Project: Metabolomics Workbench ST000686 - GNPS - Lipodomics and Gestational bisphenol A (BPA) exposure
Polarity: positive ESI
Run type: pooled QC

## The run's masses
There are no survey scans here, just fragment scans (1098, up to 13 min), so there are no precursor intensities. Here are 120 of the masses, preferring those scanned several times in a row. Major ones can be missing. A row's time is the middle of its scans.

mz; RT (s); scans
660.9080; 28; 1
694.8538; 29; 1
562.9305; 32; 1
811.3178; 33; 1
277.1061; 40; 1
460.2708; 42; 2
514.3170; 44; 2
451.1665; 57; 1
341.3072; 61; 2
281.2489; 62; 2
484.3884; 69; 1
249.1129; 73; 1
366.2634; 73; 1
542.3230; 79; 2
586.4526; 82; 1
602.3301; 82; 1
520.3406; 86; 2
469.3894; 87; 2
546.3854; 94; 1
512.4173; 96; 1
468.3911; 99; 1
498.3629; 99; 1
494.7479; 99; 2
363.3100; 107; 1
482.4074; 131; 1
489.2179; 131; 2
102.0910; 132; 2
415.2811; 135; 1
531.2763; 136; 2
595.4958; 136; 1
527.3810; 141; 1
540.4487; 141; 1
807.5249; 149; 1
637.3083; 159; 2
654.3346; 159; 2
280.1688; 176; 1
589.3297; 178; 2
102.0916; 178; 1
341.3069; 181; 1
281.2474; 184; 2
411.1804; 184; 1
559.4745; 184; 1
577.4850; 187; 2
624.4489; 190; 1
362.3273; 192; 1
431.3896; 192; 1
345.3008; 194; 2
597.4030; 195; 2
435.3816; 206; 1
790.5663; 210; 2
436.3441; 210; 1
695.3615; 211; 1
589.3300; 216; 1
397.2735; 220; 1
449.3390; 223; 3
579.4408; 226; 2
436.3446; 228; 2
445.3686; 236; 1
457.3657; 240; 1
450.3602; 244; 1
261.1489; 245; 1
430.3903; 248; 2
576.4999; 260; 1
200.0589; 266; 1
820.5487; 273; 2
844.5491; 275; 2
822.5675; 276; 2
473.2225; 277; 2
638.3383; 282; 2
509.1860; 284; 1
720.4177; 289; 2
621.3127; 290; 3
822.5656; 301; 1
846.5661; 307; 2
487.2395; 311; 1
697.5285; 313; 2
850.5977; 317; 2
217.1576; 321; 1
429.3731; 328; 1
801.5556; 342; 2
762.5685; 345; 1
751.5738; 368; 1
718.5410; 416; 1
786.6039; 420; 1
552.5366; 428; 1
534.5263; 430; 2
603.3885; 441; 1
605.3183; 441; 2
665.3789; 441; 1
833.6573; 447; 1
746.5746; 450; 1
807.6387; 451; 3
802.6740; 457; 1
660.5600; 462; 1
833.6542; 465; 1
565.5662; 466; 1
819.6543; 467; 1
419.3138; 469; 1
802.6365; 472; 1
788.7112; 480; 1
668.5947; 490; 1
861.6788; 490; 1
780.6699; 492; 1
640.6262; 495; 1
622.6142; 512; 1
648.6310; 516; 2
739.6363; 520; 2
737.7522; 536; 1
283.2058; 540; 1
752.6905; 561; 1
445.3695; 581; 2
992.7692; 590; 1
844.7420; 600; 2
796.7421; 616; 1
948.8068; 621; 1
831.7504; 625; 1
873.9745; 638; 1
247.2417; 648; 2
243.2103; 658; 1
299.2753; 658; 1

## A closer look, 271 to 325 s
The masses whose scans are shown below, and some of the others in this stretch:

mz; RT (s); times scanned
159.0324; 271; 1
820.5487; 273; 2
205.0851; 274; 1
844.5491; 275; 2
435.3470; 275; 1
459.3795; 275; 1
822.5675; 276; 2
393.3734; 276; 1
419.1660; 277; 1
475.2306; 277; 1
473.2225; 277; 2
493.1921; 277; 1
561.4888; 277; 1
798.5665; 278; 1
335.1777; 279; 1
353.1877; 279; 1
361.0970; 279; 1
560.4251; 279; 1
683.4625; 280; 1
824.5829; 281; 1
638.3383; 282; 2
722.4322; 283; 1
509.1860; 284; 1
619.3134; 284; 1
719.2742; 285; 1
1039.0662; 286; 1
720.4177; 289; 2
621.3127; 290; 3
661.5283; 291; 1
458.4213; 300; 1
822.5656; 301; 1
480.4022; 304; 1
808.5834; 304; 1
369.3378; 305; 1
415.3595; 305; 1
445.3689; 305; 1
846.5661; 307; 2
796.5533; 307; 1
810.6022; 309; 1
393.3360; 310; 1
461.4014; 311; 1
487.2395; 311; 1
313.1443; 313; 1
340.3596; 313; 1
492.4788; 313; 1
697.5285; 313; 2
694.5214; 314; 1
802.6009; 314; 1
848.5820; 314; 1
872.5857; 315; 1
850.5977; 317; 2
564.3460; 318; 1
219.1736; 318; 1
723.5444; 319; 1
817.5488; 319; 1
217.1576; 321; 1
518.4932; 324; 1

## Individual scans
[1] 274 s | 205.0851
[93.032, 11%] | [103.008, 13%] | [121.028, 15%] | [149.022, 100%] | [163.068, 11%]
[M+H-H2O]+ of C12H14O4; probably Monobutyl phthalate, CCCCOC(=O)c1ccccc1C(=O)O or a near isomer. Class: Benzene and substituted derivatives.
Assigned peaks:
- 149.022: C8H5O3+ (C4H8 lost)
- 121.028: C7H5O2+ (C5H8O lost)
Chance of each structure for C12H14O4 [M+H-H2O]+:
- Monobutyl phthalate, CCCCOC(=O)c1ccccc1C(=O)O: 0.39
- something else: 0.61

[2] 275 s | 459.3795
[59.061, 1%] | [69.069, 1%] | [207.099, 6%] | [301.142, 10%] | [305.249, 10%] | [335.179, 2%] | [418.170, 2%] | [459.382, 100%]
Ion formula probably C28H52NaO3+. This ion alone may not settle the call.
Assigned peaks:
- 459.382: C28H52NaO3+ (precursor)
- 305.249: C20H33O2+
- 207.099: C10H16NaO3+
- 69.069: C5H9+

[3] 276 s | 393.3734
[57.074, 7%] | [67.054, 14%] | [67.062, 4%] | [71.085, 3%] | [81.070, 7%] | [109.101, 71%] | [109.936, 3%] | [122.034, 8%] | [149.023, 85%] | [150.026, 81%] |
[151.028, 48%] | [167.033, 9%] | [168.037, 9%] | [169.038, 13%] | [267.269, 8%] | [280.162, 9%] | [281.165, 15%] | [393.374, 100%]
The ion is C26H49O2+. This ion alone may not settle the call.

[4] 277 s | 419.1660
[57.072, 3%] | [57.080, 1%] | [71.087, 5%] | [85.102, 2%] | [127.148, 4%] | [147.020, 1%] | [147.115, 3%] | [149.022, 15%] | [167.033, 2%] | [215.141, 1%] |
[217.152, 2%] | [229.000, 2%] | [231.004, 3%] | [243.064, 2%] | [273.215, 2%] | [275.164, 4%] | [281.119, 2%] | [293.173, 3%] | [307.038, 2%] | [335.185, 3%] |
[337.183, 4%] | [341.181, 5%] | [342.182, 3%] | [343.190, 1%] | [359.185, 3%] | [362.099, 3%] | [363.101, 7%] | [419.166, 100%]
Precursor loses C4H8 to 363.101. Fragments with one fitting formula: 127.148 C9H19+, 85.102 C6H13+. Ranked ion formulas (unconfirmed): C21H27N2O5S+, score 0.13. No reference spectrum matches.

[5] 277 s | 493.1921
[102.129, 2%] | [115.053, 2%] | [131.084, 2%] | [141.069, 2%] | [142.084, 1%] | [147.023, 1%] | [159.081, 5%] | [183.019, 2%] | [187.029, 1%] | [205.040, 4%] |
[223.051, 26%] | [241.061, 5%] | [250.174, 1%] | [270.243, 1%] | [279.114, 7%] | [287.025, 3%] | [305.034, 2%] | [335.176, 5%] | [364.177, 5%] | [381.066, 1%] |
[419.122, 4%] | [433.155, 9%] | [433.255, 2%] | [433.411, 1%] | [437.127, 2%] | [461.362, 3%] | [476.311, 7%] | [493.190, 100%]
[M+H]+ of C25H34O6P2; best candidate, uncertain: CC(C)(C)c1ccccc1OP1OCC2(CO1)COP(Oc1ccccc1C(C)(C)C)OC2.
Assigned peaks:
- 493.190: C25H35O6P2+ (precursor)
- 437.127: C21H27O6P2+ (C4H8 lost)
- 381.066: C17H19O6P2+
- 305.034: C11H15O6P2+
- 287.025: C11H13O5P2+
- 183.019: C8H8O3P+
- 159.081: C11H11O+
- 115.053: C9H7+
Chance of each structure for C25H34O6P2 [M+H]+:
- CC(C)(C)c1ccccc1OP1OCC2(CO1)COP(Oc1ccccc1C(C)(C)C)OC2: 0.67
- something else: 0.33

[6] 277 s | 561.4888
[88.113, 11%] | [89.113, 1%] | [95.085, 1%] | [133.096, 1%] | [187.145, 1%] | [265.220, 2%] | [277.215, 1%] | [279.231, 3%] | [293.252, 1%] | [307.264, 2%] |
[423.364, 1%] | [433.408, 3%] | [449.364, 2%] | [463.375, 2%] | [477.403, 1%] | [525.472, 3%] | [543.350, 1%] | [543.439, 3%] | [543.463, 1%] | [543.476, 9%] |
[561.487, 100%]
Ion formula probably C36H65O4+. This spectrum alone may not be enough to confirm it.

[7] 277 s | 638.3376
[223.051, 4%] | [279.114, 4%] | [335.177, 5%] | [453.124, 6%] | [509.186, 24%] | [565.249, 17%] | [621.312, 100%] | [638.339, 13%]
Ion formula probably C33H54NO7P2+.
Assigned peaks:
- 638.339: C33H54NO7P2+ (precursor)
- 621.312: C33H51O7P2+ (NH3 lost)
- 565.249: C29H43O7P2+ (C4H11N lost)
- 509.186: C25H35O7P2+
- 453.124: C21H27O7P2+
Chance of each structure for C33H50O7P2 [M+NH4]+:
- CC(C)(C)c1ccc(OP2OCC3(CO2)COP(=O)(Oc2ccc(C(C)(C)C)cc2C(C)(C)C)OC3)c(C(C)(C)C)c1: 0.39
- something else: 0.61

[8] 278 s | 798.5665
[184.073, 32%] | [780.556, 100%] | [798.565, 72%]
A weak lead: PC 36:4;O, C44H80NO9P, [M+H]+.
Assigned peaks:
- 798.565: C44H81NO9P+ (precursor)
- 780.556: C44H79NO8P+ (H2O lost)
- 184.073: C5H15NO4P+

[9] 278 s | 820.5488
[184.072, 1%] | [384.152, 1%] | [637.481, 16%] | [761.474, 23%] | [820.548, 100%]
C44H80NNaO9P+; most likely C44H80NO9P as [M+Na]+. No structure assigned. Class: Glycerophospholipids.
Assigned peaks:
- 820.548: C44H80NNaO9P+ (precursor)
- 761.474: C41H71NaO9P+ (C3H9N lost)

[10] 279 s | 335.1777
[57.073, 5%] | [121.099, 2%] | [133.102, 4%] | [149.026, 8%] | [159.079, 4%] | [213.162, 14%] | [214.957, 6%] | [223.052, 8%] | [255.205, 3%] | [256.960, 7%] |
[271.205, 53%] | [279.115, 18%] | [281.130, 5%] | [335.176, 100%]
Precursor loses C4H8 to 279.115. Fragments with one fitting formula: 133.102 C10H13+. No formula scored well. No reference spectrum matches.

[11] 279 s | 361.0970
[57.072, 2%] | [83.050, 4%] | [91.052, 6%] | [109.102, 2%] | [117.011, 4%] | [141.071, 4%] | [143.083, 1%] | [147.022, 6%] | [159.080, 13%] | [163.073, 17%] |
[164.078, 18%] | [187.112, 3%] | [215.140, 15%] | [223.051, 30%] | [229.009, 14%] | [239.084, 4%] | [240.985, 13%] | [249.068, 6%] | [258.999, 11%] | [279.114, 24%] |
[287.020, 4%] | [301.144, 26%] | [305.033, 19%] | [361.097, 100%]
Precursor loses C4H8 to 305.033. Fragments with one fitting formula: 141.071 C11H9+, 109.102 C8H13+. No formula scored well. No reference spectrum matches.

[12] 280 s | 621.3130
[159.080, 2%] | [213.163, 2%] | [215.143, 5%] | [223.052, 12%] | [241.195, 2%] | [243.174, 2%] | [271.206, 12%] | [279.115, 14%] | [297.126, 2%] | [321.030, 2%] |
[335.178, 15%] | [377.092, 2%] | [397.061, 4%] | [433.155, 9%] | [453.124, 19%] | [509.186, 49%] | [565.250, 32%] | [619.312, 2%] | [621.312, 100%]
C33H51O7P2+; most likely C33H50O7P2 as [M+H]+. No structure assigned. Class: Benzene and substituted derivatives.
Assigned peaks:
- 621.312: C33H51O7P2+ (precursor)
- 565.250: C29H43O7P2+ (C4H8 lost)
- 509.186: C25H35O7P2+
- 453.124: C21H27O7P2+
- 433.155: C19H31O7P2+
- 397.061: C17H19O7P2+
- 377.092: C15H23O7P2+
- 271.206: C19H27O+
- 243.174: C17H23O+
- 241.195: C18H25+
- 223.052: C11H12O3P+
- 215.143: C15H19O+

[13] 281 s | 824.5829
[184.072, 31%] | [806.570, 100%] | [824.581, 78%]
A weak lead: PC O-38:6;O2, C46H82NO9P, [M+H]+.
Assigned peaks:
- 824.581: C46H83NO9P+ (precursor)
- 806.570: C46H81NO8P+ (H2O lost)
- 184.072: C5H15NO4P+

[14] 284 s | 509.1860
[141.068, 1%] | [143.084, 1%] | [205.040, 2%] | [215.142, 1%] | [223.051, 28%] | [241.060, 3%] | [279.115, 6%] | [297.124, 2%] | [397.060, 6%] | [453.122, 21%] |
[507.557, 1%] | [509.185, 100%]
Likely metal adduct ion.

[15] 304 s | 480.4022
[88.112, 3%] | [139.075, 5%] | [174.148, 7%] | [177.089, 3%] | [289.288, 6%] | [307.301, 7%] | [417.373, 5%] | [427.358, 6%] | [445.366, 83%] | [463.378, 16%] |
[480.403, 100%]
C29H54NO4+; most likely C29H50O4 as [M+NH4]+. No structure assigned.
Assigned peaks:
- 480.403: C29H54NO4+ (precursor)
- 463.378: C29H51O4+ (NH3 lost)
- 445.366: C29H49O3+ (H2O + NH3 lost)
- 427.358: C29H47O2+ (2 H2O + NH3 lost)
- 417.373: C28H49O2+ (CH5NO2 lost)
- 307.301: C21H39O+
- 289.288: C21H37+
- 174.148: C9H20NO2+
- 139.075: C8H11O2+
Chance of each structure for C29H50O4 [M+NH4]+:
- Alpha-Tocospiro A, CC(=O)C1(O)C(C)=C(C)C(=O)C12CCC(C)(CCCC(C)CCCC(C)CCCC(C)C)O2: 0.19
- CC1=C(C)C(=O)C2(CCC(C)(O)CCCC(C)CCCC(C)CCCC(C)C)OC2(C)C1=O: 0.12
- CC(=O)C12OC(C)(CCCC(C)CCCC(C)CCCC(C)C)CCC1(O)C(=O)C(C)=C2C: 0.07
- something else: 0.62

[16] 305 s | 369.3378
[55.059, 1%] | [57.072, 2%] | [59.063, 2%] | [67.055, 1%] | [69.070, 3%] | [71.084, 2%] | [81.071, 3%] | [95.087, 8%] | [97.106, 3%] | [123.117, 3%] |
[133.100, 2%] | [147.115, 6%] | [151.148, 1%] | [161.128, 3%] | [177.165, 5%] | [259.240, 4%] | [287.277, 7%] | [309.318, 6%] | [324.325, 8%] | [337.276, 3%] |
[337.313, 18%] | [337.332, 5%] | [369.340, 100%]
Fragments with one fitting formula: 151.148 C11H19+, 123.117 C9H15+, 81.071 C6H9+, 71.084 C5H11+, 69.070 C5H9+. No formula scored well. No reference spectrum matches.

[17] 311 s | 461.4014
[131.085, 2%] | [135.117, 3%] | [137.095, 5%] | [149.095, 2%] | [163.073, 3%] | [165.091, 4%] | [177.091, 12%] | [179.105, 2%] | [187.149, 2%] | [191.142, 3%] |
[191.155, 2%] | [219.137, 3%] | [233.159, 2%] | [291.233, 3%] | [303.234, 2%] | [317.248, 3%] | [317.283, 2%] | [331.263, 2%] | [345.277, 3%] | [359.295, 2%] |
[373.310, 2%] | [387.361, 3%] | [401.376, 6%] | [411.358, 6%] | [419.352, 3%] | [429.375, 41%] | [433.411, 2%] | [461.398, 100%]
C30H53O3+; most likely C30H52O3 as [M+H]+. No structure assigned.
Assigned peaks:
- 461.398: C30H53O3+ (precursor)
- 429.375: C29H49O2+ (CH4O lost)
- 419.352: C27H47O3+ (C3H6 lost)
- 411.358: C29H47O+
- 401.376: C28H49O+ (C2H4O2 lost)
- 387.361: C27H47O+ (C3H6O2 lost)
- 373.310: C25H41O2+ (C5H12O lost)
- 359.295: C24H39O2+
- 345.277: C23H37O2+
- 331.263: C22H35O2+
- 317.283: C22H37O+
- 317.248: C21H33O2+
- 291.233: C19H31O2+
- 219.137: C14H19O2+
- 191.142: C13H19O+
- 187.149: C14H19+
- 179.105: C11H15O2+
- 177.091: C11H13O2+
- 165.091: C10H13O2+
- 149.095: C10H13O+
- 137.095: C9H13O+
- 135.117: C10H15+
- 131.085: C10H11+
Chance of each structure for C30H52O3 [M+H]+:
- COC12OC(C)(CCCC(C)CCCC(C)CCCC(C)C)CCC1=C(C)C(=O)C(C)=C2C: 0.23
- COCc1c(C)c(C)c(O)c2c1OC(C)(CCCC(C)CCCC(C)CCCC(C)C)CC2: 0.11
- COCc1c(C)c2c(c(C)c1O)CCC(C)(CCCC(C)CCCC(C)CCCC(C)C)O2: 0.06
- COC1Cc2c(C)c(O)c(C)c(C)c2OC1(C)CCCC(C)CCCC(C)CCCC(C)C: 0.06
- COC(C)(CCCC(C)CCCC(C)CCCC(C)C)CCC1=C(C)C(=O)C(C)=C(C)C1=O: 0.06
- something else: 0.48

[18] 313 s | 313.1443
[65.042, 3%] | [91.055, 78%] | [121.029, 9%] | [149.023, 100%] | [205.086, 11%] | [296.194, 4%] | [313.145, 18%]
Benzyl butyl phthalate, CCCCOC(=O)c1ccccc1C(=O)OCc1ccccc1 or a close isomer (C19H20O4, [M+H]+). Class: Benzene and substituted derivatives.
Assigned peaks:
- 313.145: C19H21O4+ (precursor)
- 205.086: C12H13O3+
- 149.023: C8H5O3+
- 121.029: C7H5O2+
- 91.055: C7H7+
Chance of each structure for C19H20O4 [M+H]+:
- Benzyl butyl phthalate, CCCCOC(=O)c1ccccc1C(=O)OCc1ccccc1: 0.42
- something else: 0.58

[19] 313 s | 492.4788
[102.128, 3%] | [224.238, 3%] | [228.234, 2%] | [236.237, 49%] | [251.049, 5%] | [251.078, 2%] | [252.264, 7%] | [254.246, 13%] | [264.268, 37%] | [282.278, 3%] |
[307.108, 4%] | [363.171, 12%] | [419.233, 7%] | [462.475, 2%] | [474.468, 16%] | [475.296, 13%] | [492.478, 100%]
The ion is C32H62NO2+.
Assigned peaks:
- 492.478: C32H62NO2+ (precursor)
- 474.468: C32H60NO+ (H2O lost)
- 282.278: C18H36NO+
- 264.268: C18H34N+
- 254.246: C16H32NO+
- 236.237: C16H30N+
- 228.234: C14H30NO+
- 224.238: C15H30N+
- 102.128: C6H16N+

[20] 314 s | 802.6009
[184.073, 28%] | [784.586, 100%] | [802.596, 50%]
A weak lead: PC 36:2;O, C44H84NO9P, [M+H]+.
Assigned peaks:
- 802.596: C44H85NO9P+ (precursor)
- 784.586: C44H83NO8P+ (H2O lost)
- 184.073: C5H15NO4P+

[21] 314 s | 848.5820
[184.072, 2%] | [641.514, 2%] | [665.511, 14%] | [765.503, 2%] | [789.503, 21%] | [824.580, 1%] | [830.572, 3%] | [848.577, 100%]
Likely the lipid PC 38:4;O (C46H84NO9P, [M+Na]+).
Assigned peaks:
- 848.577: C46H84NNaO9P+ (precursor)
- 830.572: C46H82NNaO8P+ (H2O lost)
- 789.503: C43H75NaO9P+ (C3H9N lost)

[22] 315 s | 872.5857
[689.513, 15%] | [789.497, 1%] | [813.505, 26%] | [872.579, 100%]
Likely the lipid PC 40:6;O (C48H84NO9P, [M+Na]+).
Assigned peaks:
- 872.579: C48H84NNaO9P+ (precursor)
- 813.505: C45H75NaO9P+ (C3H9N lost)

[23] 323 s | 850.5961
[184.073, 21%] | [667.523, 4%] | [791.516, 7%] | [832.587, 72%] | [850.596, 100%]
Comes out with scan 22, and together they fit one molecule, C48H84NO9P, as [M+Na]+ there and [M+H]+ here. Likely the lipid PC 40:6;O (C48H84NO9P, [M+H]+). A better scan would help confirm this.
Assigned peaks:
- 850.596: C48H85NO9P+ (precursor)
- 832.587: C48H83NO8P+ (H2O lost)
- 791.516: C45H76O9P+ (C3H9N lost)
- 184.073: C5H15NO4P+

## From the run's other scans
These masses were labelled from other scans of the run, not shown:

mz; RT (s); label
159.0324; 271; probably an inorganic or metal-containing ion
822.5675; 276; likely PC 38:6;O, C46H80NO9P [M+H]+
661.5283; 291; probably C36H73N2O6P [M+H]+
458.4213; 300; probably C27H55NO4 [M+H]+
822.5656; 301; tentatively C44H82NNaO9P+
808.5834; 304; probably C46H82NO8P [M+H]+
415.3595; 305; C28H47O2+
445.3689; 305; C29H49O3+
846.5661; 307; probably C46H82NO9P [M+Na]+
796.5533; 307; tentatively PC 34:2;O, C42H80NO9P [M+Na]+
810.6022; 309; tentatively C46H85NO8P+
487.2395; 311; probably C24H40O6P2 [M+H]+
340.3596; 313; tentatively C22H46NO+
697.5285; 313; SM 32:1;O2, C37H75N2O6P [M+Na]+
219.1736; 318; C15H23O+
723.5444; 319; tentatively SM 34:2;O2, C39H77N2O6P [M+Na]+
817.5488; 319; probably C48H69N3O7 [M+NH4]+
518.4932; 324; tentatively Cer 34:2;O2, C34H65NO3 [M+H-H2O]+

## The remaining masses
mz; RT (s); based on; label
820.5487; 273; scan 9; probably C44H80NO9P [M+Na]+
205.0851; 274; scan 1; likely Monobutyl phthalate or an isomer, C12H14O4 [M+H-H2O]+, usually a lab contaminant
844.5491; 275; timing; probably [M+Na]+ of the molecule that gives 822.5675 (likely PC 38:6;O)
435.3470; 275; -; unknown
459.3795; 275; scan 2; tentatively C28H52NaO3+
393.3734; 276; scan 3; probably C26H49O2+
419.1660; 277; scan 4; unknown
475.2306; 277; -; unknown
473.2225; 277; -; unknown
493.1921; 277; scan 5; tentatively CC(C)(C)c1ccccc1OP1OCC2(CO1)COP(Oc1ccccc1C(C)(C)C)OC2, C25H34O6P2 [M+H]+, usually a lab contaminant
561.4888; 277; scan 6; tentatively C36H65O4+
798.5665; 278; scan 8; tentatively PC 36:4;O, C44H80NO9P [M+H]+
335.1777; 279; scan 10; unknown
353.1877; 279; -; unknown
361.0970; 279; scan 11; unknown
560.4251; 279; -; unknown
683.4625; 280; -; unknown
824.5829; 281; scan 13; tentatively PC O-38:6;O2, C46H82NO9P [M+H]+
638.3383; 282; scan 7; tentatively C33H54NO7P2+
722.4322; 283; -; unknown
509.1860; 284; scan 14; probably a metal adduct ion
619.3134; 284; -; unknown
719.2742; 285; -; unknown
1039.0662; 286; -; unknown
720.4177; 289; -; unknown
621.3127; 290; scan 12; probably C33H50O7P2 [M+H]+
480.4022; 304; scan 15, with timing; probably C29H50O4 [M+NH4]+, though it may just be [M+Na]+ of the molecule that gives 458.4213 (C27H55NO4)
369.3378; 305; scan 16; unknown
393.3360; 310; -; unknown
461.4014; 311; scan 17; probably C30H52O3 [M+H]+
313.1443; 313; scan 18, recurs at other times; Benzyl butyl phthalate or an isomer, C19H20O4 [M+H]+, usually a lab contaminant (perhaps background, or a peak's tail)
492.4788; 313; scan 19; C32H62NO2+
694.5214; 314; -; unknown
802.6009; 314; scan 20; tentatively PC 36:2;O, C44H84NO9P [M+H]+
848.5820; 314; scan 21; likely PC 38:4;O, C46H84NO9P [M+Na]+
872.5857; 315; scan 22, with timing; probably [M+Na]+ of the molecule that gives 850.5977 (likely PC 40:6;O)
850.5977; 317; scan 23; likely PC 40:6;O, C48H84NO9P [M+H]+
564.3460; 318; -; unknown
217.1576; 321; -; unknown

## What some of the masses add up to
- At 276 s, 2 masses probably come from one molecule, likely PC 38:6;O (C46H80NO9P): 822.5675 [M+H]+ and 844.5491 [M+Na]+.
- At 317 s, 2 masses probably come from one molecule, likely PC 40:6;O (C48H84NO9P): 850.5977 [M+H]+ and 872.5857 [M+Na]+.